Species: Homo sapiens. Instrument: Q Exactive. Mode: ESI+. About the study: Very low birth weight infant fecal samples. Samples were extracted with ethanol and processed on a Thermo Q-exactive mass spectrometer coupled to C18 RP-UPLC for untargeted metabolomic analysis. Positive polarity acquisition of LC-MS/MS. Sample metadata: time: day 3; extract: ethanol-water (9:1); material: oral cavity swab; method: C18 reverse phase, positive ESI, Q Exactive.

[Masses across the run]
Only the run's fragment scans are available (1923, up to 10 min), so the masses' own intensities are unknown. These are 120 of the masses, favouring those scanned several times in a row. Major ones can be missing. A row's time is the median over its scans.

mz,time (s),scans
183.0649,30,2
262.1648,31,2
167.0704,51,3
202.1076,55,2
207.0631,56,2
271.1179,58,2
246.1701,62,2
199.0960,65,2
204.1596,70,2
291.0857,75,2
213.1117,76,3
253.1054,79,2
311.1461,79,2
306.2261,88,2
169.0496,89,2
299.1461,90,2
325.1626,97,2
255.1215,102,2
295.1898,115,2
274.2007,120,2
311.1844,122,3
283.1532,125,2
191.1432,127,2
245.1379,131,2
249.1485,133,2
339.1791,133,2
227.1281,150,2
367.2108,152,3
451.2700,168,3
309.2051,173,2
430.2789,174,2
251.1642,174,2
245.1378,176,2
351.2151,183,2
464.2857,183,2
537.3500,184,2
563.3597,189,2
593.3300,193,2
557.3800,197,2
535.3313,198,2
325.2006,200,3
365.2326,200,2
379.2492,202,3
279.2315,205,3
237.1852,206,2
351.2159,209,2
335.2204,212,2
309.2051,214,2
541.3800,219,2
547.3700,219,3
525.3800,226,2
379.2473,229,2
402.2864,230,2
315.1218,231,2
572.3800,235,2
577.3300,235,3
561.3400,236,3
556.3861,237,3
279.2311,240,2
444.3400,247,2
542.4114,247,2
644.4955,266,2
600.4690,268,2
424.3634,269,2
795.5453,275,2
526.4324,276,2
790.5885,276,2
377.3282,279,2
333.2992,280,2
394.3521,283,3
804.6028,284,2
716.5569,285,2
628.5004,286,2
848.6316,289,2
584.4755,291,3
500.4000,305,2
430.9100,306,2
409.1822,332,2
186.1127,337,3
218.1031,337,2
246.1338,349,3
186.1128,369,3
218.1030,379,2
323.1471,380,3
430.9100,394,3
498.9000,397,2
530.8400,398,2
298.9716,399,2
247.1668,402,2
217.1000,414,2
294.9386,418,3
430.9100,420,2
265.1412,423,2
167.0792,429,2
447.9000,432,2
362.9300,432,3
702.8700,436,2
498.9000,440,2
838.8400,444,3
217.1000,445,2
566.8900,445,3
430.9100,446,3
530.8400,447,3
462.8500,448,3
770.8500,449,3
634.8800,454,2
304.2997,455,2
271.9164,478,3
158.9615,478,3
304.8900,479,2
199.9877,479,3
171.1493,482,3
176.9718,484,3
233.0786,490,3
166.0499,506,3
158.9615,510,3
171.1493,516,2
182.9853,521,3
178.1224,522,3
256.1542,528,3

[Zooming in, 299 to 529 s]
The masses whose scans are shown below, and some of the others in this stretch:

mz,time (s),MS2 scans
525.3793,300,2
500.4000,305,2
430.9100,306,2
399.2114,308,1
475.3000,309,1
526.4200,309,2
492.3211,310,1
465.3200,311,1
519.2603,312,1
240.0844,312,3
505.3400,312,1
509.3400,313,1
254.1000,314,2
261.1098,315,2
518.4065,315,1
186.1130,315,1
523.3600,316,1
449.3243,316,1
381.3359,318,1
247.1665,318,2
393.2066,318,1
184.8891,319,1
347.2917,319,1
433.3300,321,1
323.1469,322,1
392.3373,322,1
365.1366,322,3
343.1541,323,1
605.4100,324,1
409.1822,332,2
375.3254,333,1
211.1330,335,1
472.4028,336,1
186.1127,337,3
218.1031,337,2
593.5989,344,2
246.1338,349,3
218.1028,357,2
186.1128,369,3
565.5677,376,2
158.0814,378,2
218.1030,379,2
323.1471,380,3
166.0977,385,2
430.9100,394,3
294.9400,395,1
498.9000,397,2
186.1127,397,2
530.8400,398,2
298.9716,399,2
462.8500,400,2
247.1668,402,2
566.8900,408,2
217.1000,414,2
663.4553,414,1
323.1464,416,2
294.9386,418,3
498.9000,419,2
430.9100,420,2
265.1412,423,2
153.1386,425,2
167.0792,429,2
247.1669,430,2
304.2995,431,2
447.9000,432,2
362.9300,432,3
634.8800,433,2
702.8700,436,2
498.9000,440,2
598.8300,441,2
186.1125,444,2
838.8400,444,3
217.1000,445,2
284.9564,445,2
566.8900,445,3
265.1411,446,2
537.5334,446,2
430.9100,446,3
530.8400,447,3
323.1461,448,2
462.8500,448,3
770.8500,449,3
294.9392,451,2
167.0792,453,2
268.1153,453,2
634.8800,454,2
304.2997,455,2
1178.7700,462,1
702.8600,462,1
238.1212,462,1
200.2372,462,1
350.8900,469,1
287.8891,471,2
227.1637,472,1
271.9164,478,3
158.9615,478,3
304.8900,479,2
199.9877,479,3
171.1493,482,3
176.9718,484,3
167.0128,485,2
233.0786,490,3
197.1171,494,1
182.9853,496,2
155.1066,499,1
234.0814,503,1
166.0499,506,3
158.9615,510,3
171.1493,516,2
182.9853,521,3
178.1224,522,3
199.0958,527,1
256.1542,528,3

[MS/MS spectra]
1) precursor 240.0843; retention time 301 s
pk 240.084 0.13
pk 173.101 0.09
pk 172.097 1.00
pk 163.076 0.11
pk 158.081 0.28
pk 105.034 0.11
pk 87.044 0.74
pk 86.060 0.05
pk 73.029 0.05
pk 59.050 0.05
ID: Small ions: 172.097 C8H14NO3+, 158.081 C7H12NO3+, 87.044 C4H7O2+, 86.060 C4H8NO+, 73.029 C3H5O2+, 59.050 C3H7O+. Candidate ion formulas, none certain: C9H15NNaO5+, score 0.10. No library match.

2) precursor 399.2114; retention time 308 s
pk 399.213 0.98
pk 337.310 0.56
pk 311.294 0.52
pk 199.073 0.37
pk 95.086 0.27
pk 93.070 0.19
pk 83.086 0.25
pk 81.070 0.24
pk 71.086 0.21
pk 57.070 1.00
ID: Small ions: 95.086 C7H11+, 93.070 C7H9+, 83.086 C6H11+, 81.070 C6H9+, 71.086 C5H11+, 57.070 C4H9+. Formula: undetermined. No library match.

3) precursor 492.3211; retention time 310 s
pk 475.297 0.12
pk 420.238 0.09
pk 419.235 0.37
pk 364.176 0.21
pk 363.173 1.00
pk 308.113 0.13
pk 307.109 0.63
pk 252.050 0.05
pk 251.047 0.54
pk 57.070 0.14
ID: Tentatively bis(2,4-ditert-butylphenyl) hydrogen phosphate, CC(C)(C)c1ccc(OP(=O)(O)Oc2ccc(C(C)(C)C)cc2C(C)(C)C)c(C(C)(C)C)c1 (C28H43O4P, [M+NH4]+).
Fragment ions: 475.297 = C28H44O4P+ loss of NH3; 419.235 = C24H36O4P+ loss of C4H11N; 363.173 = C20H28O4P+; 307.109 = C16H20O4P+; 251.047 = C12H12O4P+; 57.070 = C4H9+
Chance of each structure for C28H43O4P [M+NH4]+: bis(2,4-ditert-butylphenyl) hydrogen phosphate, CC(C)(C)c1ccc(OP(=O)(O)Oc2ccc(C(C)(C)C)cc2C(C)(C)C)c(C(C)(C)C)c1 (64%); bis(2,6-ditert-butylphenyl) hydrogen phosphate, CC(C)(C)c1cccc(C(C)(C)C)c1OP(=O)(O)Oc1c(C(C)(C)C)cccc1C(C)(C)C (4%); bis(3,5-ditert-butylphenyl) hydrogen phosphate, CC(C)(C)c1cc(OP(=O)(O)Oc2cc(C(C)(C)C)cc(C(C)(C)C)c2)cc(C(C)(C)C)c1 (3%); not listed (29%)

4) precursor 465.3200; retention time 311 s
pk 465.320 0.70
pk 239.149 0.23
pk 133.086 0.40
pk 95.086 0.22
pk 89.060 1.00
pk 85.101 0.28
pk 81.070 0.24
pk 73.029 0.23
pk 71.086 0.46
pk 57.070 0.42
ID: Small ions: 133.086 C6H13O3+, 95.086 C7H11+, 89.060 C4H9O2+, 85.101 C6H13+, 81.070 C6H9+, 73.029 C3H5O2+, 71.086 C5H11+, 57.070 C4H9+. Possible markers: 133.086 (polyethylene glycol unit), 89.060 (polyethylene glycol unit). Candidate ion formulas, none certain: C27H45O6+, score 0.41. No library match.

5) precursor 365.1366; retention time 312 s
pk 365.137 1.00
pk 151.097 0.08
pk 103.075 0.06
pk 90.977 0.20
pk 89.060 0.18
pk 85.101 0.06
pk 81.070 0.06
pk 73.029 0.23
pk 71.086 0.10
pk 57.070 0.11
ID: Tentative composition C20H22NaO5+. Another ion of the same compound would help confirm this.
Fragment ions: 365.137 = precursor; 151.097 = C6H15O4+; 103.075 = C5H11O2+; 85.101 = C6H13+; 81.070 = C6H9+; 73.029 = C3H5O2+; 71.086 = C5H11+; 57.070 = C4H9+

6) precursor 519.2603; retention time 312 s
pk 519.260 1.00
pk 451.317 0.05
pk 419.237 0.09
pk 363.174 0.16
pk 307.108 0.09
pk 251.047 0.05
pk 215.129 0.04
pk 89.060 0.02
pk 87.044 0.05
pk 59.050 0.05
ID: Comes out with scan 3, and together they fit one molecule, C28H43O4P, as [M+NH4]+ there and [M+2Na-H]+ here. From this scan alone: Small ions: 89.060 C4H9O2+, 87.044 C4H7O2+, 59.050 C3H7O+. Formula: undetermined. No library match.

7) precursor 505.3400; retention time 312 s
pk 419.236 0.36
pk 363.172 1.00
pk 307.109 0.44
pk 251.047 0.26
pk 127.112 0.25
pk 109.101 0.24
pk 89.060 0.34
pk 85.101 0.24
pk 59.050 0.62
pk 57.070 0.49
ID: Small ions: 127.112 C8H15O+, 109.101 C8H13+, 89.060 C4H9O2+, 85.101 C6H13+, 59.050 C3H7O+, 57.070 C4H9+. Possible markers: 89.060 (polyethylene glycol unit). Formula: undetermined. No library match.

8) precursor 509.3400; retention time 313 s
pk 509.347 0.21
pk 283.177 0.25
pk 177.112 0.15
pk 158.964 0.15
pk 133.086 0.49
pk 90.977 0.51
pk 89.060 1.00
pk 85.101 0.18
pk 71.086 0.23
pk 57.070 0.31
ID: Small ions: 133.086 C6H13O3+, 89.060 C4H9O2+, 85.101 C6H13+, 71.086 C5H11+, 57.070 C4H9+. Possible markers: 133.086 (polyethylene glycol unit), 89.060 (polyethylene glycol unit). Formula: undetermined. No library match.

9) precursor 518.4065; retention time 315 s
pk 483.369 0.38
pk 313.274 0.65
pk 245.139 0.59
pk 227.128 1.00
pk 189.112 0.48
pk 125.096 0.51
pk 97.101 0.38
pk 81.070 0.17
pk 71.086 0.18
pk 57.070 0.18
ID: Tentative composition C28H56NO7+.
Fragment ions: 483.369 = C28H51O6+ loss of H2O + NH3; 313.274 = C19H37O3+; 245.139 = C12H21O5+; 227.128 = C12H19O4+; 189.112 = C9H17O4+; 97.101 = C7H13+; 81.070 = C6H9+; 71.086 = C5H11+; 57.070 = C4H9+

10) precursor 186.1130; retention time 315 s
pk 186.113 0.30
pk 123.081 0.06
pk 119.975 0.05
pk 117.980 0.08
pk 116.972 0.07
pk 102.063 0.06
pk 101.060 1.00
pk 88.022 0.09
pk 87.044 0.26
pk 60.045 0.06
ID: Tentative composition C9H16NO3+.
Fragment ions: 186.113 = precursor; 101.060 = C5H9O2+ loss of C4H7NO; 87.044 = C4H7O2+ loss of C5H9NO; 60.045 = C2H6NO+

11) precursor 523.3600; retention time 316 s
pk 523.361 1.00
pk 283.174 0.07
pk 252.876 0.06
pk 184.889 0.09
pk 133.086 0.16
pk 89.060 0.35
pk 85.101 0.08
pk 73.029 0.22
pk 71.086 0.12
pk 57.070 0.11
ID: Tentative composition C28H52NaO7+.
Fragment ions: 523.361 = precursor; 283.174 = C12H27O7+; 85.101 = C6H13+; 73.029 = C3H5O2+; 71.086 = C5H11+; 57.070 = C4H9+

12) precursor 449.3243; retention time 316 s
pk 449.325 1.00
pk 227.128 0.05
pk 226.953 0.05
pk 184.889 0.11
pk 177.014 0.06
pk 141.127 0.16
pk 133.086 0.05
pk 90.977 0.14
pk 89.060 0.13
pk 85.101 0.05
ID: Likely formula C25H46O5 ([M+Na]+, ion C25H46NaO5+). This scan alone may not settle the call.
Fragment ions: 449.325 = precursor; 227.128 = C12H19O4+; 141.127 = C9H17O+; 85.101 = C6H13+

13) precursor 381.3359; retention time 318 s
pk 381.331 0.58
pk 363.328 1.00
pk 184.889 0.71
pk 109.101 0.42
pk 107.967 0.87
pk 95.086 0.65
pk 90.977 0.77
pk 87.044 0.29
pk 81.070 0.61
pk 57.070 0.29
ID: Small ions: 109.101 C8H13+, 95.086 C7H11+, 87.044 C4H7O2+, 81.070 C6H9+, 57.070 C4H9+. Formula: undetermined. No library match.

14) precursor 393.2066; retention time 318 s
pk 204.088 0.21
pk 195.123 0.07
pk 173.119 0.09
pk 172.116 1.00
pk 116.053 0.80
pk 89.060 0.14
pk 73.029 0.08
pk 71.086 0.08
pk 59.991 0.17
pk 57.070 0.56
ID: Likely formula C18H36N2OS3 ([M+H]+, ion C18H37N2OS3+). This scan alone may not settle the call.
Fragment ions: 204.088 = C9H18NS2+; 172.116 = C9H18NS+; 116.053 = C5H10NS+; 71.086 = C5H11+; 59.991 = CH2NS+; 57.070 = C4H9+
Chance of each structure for C18H36N2OS3 [M+H]+: CCCCN(CCCC)C(=O)SSC(=S)N(CCCC)CCCC (in silico) (13%); not listed (87%)

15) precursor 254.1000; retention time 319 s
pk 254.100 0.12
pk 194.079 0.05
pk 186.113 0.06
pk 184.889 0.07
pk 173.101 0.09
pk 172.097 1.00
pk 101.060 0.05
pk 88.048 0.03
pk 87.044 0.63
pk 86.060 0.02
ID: Tentatively 2-[acetyl(2-acetyloxyethyl)amino]ethyl acetate, CC(=O)OCCN(CCOC(C)=O)C(C)=O (C10H17NO5, [M+Na]+).
Fragment ions: 254.100 = precursor; 194.079 = C8H13NNaO3+ loss of C2H4O2; 186.113 = C9H16NO3+ loss of CHNaO2; 172.097 = C8H14NO3+ loss of C2H3NaO2; 101.060 = C5H9O2+; 87.044 = C4H7O2+
Chance of each structure for C10H17NO5 [M+Na]+: 2-[acetyl(2-acetyloxyethyl)amino]ethyl acetate, CC(=O)OCCN(CCOC(C)=O)C(C)=O (65%); not listed (35%)

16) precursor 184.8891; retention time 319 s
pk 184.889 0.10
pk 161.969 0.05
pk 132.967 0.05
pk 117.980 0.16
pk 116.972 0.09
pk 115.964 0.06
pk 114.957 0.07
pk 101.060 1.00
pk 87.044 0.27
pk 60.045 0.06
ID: Formula: undetermined. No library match.

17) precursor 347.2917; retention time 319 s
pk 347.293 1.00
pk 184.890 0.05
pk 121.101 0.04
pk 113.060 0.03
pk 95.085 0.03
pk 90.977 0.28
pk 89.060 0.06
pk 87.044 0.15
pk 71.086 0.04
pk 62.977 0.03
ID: The ion is C21H40NaO2+. Another ion of the same compound would help confirm this.

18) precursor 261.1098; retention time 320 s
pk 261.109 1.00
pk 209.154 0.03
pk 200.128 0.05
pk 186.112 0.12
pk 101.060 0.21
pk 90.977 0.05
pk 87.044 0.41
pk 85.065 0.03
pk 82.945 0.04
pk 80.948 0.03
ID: Small ions: 101.060 C5H9O2+, 87.044 C4H7O2+, 85.065 C5H9O+. Formula: undetermined. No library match.

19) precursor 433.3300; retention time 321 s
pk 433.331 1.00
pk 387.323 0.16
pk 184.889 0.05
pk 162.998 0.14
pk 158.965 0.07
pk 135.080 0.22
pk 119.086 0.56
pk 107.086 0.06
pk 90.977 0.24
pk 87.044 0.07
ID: Tentative composition C27H45O4+. This scan alone may not settle the call.
Fragment ions: 433.331 = precursor; 119.086 = C9H11+; 107.086 = C8H11+; 87.044 = C4H7O2+

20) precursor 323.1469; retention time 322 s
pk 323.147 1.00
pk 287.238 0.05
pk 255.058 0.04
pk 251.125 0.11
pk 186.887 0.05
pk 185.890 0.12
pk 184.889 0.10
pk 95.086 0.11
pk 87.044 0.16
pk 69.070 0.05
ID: Tentative composition C15H24NaO6+. This scan alone may not settle the call.
Fragment ions: 323.147 = precursor; 251.125 = C12H20NaO4+ loss of C3H4O2; 95.086 = C7H11+; 87.044 = C4H7O2+; 69.070 = C5H9+

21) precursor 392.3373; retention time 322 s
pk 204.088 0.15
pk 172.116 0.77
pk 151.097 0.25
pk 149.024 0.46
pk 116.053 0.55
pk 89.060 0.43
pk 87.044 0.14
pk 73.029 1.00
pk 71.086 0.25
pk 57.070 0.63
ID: Likely formula C21H42O5 ([M+NH4]+, ion C21H46NO5+).
Fragment ions: 151.097 = C6H15O4+; 87.044 = C4H7O2+; 73.029 = C3H5O2+; 71.086 = C5H11+; 57.070 = C4H9+
Chance of each structure for C21H42O5 [M+NH4]+: CCCCCCCCCCCCCCOCCOCCOCCOC=O (in silico) (17%); not listed (83%)

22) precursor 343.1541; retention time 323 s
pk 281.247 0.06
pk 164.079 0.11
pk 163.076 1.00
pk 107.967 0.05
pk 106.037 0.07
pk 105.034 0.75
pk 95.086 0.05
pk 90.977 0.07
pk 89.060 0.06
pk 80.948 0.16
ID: Tentatively Di(propylene glycol) dibenzoate, CC(COCC(C)OC(=O)c1ccccc1)OC(=O)c1ccccc1 (C20H22O5, [M+H]+). Class: Benzene and substituted derivatives.
Fragment ions: 163.076 = C10H11O2+; 105.034 = C7H5O+; 95.086 = C7H11+
Chance of each structure for C20H22O5 [M+H]+: Di(propylene glycol) dibenzoate, CC(COCC(C)OC(=O)c1ccccc1)OC(=O)c1ccccc1 (58%); 2-(2-benzoyloxypropoxy)propyl benzoate, CC(COC(=O)c1ccccc1)OCC(C)OC(=O)c1ccccc1 (11%); 3-(3-benzoyloxypropoxy)propyl benzoate, O=C(OCCCOCCCOC(=O)c1ccccc1)c1ccccc1 (10%); 2-(1-benzoyloxypropan-2-yloxy)propyl benzoate, CC(COC(=O)c1ccccc1)OC(C)COC(=O)c1ccccc1 (9%); not listed (12%)

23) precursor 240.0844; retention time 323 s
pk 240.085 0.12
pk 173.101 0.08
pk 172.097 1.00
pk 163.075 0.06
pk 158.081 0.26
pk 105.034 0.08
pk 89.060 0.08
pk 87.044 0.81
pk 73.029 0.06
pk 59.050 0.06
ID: Likely formula C9H15NO5 ([M+Na]+, ion C9H15NNaO5+). Another ion of the same compound would help confirm this.
Fragment ions: 240.085 = precursor; 172.097 = C8H14NO3+ loss of CHNaO2; 158.081 = C7H12NO3+ loss of C2H3NaO2; 105.034 = C7H5O+; 89.060 = C4H9O2+; 87.044 = C4H7O2+; 73.029 = C3H5O2+; 59.050 = C3H7O+

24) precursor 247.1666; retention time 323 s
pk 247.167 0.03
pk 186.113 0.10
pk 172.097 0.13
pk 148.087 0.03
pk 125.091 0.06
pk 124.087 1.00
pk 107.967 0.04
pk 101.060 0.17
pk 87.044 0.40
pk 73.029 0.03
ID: Tentative composition C12H19N6+. Another ion of the same compound would help confirm this.
Fragment ions: 247.167 = precursor; 124.087 = C6H10N3+

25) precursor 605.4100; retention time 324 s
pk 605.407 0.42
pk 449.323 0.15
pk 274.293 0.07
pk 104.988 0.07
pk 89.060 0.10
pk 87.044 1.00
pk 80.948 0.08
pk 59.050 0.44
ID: Small ions: 89.060 C4H9O2+, 87.044 C4H7O2+, 59.050 C3H7O+. Formula: undetermined. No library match.

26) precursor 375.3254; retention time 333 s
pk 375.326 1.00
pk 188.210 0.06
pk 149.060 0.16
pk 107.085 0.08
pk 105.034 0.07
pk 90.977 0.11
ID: Tentative composition C25H43O2+.
Fragment ions: 375.326 = precursor; 149.060 = C9H9O2+; 107.085 = C8H11+; 105.034 = C7H5O+
Chance of each structure for C25H42O2 [M+H]+: 16-methylheptadecyl benzoate, CC(C)CCCCCCCCCCCCCCCOC(=O)c1ccccc1 (26%); octadecyl benzoate, CCCCCCCCCCCCCCCCCCOC(=O)c1ccccc1 (4%); not listed (70%)

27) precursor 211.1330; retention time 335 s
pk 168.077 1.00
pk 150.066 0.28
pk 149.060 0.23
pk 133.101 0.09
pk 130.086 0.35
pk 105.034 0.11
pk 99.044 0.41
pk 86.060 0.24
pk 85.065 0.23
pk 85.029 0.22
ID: Likely formula C12H18O3 ([M+H]+, ion C12H19O3+).

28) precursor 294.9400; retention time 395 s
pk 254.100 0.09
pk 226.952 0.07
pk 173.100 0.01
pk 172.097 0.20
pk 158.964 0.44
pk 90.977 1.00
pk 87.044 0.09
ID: Likely salt cluster ion.

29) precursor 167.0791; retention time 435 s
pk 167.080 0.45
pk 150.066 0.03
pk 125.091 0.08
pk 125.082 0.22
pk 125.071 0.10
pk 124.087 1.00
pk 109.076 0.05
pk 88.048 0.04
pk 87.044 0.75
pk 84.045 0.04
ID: Small ions: 125.082 C5H9N4+, 125.071 C6H9N2O+, 87.044 C4H7O2+. Formula: undetermined. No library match.

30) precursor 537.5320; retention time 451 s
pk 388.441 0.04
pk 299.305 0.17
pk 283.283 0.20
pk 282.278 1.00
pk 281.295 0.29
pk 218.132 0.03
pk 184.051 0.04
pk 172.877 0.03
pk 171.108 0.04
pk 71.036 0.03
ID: Tentatively N-[2-(hexadecanoylamino)ethyl]hexadecanamide, CCCCCCCCCCCCCCCC(=O)NCCNC(=O)CCCCCCCCCCCCCCC or a related isomer (C34H68N2O2, [M+H]+). Class: Fatty Acyls.
Fragment ions: 299.305 = C18H39N2O+; 282.278 = C18H36NO+; 281.295 = C18H37N2+

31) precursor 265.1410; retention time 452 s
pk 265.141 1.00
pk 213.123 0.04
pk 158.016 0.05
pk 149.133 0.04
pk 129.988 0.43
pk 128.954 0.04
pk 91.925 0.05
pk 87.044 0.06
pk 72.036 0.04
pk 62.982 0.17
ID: Likely inorganic or metal-containing ion.

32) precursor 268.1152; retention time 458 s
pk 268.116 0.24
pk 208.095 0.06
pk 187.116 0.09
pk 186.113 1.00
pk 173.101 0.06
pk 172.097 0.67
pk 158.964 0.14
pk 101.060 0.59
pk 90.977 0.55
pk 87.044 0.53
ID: Small ions: 172.097 C8H14NO3+, 101.060 C5H9O2+, 87.044 C4H7O2+. Formula: undetermined. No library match.

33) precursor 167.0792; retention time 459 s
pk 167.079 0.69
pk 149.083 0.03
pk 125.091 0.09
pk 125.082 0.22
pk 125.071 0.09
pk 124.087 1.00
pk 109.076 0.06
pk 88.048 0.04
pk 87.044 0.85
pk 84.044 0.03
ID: Small ions: 125.082 C5H9N4+, 125.071 C6H9N2O+, 87.044 C4H7O2+. Formula: undetermined. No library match.

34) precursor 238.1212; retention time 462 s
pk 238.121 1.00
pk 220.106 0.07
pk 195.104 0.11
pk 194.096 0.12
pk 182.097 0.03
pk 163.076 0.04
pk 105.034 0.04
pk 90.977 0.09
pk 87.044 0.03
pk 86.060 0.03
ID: Small ions: 87.044 C4H7O2+, 86.060 C4H8NO+. Formula: undetermined. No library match.

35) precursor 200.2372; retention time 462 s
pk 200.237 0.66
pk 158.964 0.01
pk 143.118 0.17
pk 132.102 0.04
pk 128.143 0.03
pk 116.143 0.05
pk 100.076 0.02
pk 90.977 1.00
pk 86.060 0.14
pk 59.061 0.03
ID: Formula: undetermined. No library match.

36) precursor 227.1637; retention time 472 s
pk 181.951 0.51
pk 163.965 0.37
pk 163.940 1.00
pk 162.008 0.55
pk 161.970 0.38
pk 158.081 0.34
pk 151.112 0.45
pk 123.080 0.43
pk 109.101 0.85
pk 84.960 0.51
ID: The ion is C13H23O3+. This scan alone may not settle the call. Some main peaks are unassigned, so the spectrum may be mixed.

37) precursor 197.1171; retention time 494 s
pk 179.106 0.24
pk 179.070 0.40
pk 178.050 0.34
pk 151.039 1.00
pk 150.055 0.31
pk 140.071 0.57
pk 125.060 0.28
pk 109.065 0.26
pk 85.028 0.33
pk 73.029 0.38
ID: Precursor loses H2O to 179.106. Small ions: 140.071 C7H10NO2+, 109.065 C7H9O+, 85.028 C4H5O2+, 73.029 C3H5O2+. Formula: undetermined. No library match.

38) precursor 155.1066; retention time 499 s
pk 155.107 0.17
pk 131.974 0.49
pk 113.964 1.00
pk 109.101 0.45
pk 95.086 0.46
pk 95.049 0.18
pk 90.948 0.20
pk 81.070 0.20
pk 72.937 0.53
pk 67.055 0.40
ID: Likely formula C9H14O2 ([M+H]+, ion C9H15O2+).

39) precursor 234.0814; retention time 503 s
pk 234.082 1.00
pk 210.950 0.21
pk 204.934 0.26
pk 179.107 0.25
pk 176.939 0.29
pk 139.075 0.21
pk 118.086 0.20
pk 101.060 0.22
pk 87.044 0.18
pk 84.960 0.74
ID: Small ions: 101.060 C5H9O2+, 87.044 C4H7O2+. Formula: undetermined. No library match.

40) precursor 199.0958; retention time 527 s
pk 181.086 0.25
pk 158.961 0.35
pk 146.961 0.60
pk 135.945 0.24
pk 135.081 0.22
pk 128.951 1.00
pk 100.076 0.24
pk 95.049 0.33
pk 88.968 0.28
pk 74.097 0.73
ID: Precursor loses H2O to 181.086. Small ions: 95.049 C6H7O+. Formula: undetermined. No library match.

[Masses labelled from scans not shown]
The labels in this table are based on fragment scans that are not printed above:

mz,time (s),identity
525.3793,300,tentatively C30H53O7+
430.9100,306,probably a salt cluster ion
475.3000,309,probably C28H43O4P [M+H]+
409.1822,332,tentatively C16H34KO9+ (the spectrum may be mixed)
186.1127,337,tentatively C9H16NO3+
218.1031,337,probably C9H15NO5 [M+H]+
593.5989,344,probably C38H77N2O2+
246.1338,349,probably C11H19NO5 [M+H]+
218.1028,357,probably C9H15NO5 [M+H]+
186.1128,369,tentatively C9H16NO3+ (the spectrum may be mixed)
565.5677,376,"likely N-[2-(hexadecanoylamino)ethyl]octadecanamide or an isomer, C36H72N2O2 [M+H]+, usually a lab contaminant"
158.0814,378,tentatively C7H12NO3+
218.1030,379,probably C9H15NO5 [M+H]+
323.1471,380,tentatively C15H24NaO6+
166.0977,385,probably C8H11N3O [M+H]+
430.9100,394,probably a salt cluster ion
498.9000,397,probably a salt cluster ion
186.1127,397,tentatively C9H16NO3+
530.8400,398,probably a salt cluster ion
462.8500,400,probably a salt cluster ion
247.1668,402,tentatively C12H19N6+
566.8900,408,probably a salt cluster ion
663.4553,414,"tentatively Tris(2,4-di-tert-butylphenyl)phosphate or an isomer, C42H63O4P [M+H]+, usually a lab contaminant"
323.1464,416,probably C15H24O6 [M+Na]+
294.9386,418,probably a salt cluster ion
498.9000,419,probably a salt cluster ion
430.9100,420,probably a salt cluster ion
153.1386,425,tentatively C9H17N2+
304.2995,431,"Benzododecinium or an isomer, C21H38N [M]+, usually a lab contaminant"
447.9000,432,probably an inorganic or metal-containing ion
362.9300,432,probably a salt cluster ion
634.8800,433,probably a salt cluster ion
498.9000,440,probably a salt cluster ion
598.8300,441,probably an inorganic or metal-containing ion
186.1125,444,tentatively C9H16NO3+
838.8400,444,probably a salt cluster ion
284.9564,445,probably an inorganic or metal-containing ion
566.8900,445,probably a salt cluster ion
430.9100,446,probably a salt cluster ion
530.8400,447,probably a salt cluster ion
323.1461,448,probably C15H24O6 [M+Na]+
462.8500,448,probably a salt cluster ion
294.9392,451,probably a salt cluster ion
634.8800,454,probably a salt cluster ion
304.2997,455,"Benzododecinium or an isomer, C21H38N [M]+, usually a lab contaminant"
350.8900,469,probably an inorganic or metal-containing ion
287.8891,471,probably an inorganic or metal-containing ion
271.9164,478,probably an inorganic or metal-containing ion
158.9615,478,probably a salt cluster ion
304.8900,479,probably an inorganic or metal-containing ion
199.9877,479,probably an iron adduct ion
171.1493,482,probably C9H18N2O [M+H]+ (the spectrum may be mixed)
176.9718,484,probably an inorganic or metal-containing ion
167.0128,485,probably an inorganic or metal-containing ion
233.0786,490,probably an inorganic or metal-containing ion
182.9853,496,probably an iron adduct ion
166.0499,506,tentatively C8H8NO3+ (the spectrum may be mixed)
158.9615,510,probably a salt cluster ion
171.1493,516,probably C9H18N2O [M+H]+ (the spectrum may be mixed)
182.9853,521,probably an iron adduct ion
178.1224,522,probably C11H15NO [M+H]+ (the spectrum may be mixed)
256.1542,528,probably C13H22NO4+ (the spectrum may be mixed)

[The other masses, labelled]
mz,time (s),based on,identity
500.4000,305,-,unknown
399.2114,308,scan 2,unknown
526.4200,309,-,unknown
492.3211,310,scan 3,"tentatively bis(2,4-ditert-butylphenyl) hydrogen phosphate, C28H43O4P [M+NH4]+, usually a lab contaminant"
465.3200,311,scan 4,unknown
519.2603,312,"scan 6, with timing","probably [M+2Na-H]+ of the molecule that gives 492.3211 (C28H43O4P), usually a lab contaminant"
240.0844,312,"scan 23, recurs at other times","probably C9H15NO5 [M+Na]+ (perhaps background, or a peak's tail)"
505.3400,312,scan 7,unknown
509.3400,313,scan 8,unknown
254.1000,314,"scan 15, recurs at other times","tentatively 2-[acetyl(2-acetyloxyethyl)amino]ethyl acetate, C10H17NO5 [M+Na]+, usually a lab contaminant (perhaps background, or a peak's tail)"
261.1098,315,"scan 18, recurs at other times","unknown (perhaps background, or a peak's tail)"
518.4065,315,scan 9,tentatively C28H56NO7+
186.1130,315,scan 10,tentatively C9H16NO3+
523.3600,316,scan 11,tentatively C28H52NaO7+
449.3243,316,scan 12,probably C25H46O5 [M+Na]+
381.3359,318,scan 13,unknown
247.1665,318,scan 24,tentatively C12H19N6+
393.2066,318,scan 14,probably C18H36N2OS3 [M+H]+
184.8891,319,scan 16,unknown
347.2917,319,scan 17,probably C21H40NaO2+
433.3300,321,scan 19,tentatively C27H45O4+
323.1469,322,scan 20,tentatively C15H24NaO6+
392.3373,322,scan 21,probably C21H42O5 [M+NH4]+
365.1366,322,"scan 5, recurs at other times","tentatively C20H22NaO5+ (perhaps background, or a peak's tail)"
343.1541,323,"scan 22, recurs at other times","tentatively Di(propylene glycol) dibenzoate, C20H22O5 [M+H]+, usually a lab contaminant (perhaps background, or a peak's tail)"
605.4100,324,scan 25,unknown
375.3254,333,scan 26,tentatively C25H43O2+
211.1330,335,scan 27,probably C12H18O3 [M+H]+
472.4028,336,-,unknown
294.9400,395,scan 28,probably a salt cluster ion
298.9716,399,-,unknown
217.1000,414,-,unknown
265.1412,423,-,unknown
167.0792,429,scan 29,unknown
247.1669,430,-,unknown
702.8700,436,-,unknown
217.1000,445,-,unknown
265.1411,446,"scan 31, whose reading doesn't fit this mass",unknown
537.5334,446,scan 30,"tentatively N-[2-(hexadecanoylamino)ethyl]hexadecanamide or an isomer, C34H68N2O2 [M+H]+, usually a lab contaminant"
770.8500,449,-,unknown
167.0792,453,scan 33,unknown
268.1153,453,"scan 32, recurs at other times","unknown (perhaps background, or a peak's tail)"
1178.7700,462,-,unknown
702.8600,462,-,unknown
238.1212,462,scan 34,unknown
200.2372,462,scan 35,unknown
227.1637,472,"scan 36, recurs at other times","probably C13H23O3+ (the spectrum may be mixed) (perhaps background, or a peak's tail)"
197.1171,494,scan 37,unknown
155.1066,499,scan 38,probably C9H14O2 [M+H]+
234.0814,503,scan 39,unknown
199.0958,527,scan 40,unknown

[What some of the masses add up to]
- At 310 s, 2 masses probably come from one molecule, tentatively bis(2,4-ditert-butylphenyl) hydrogen phosphate (C28H43O4P), usually a lab contaminant: 492.3211 [M+NH4]+ and 519.2603 [M+2Na-H]+.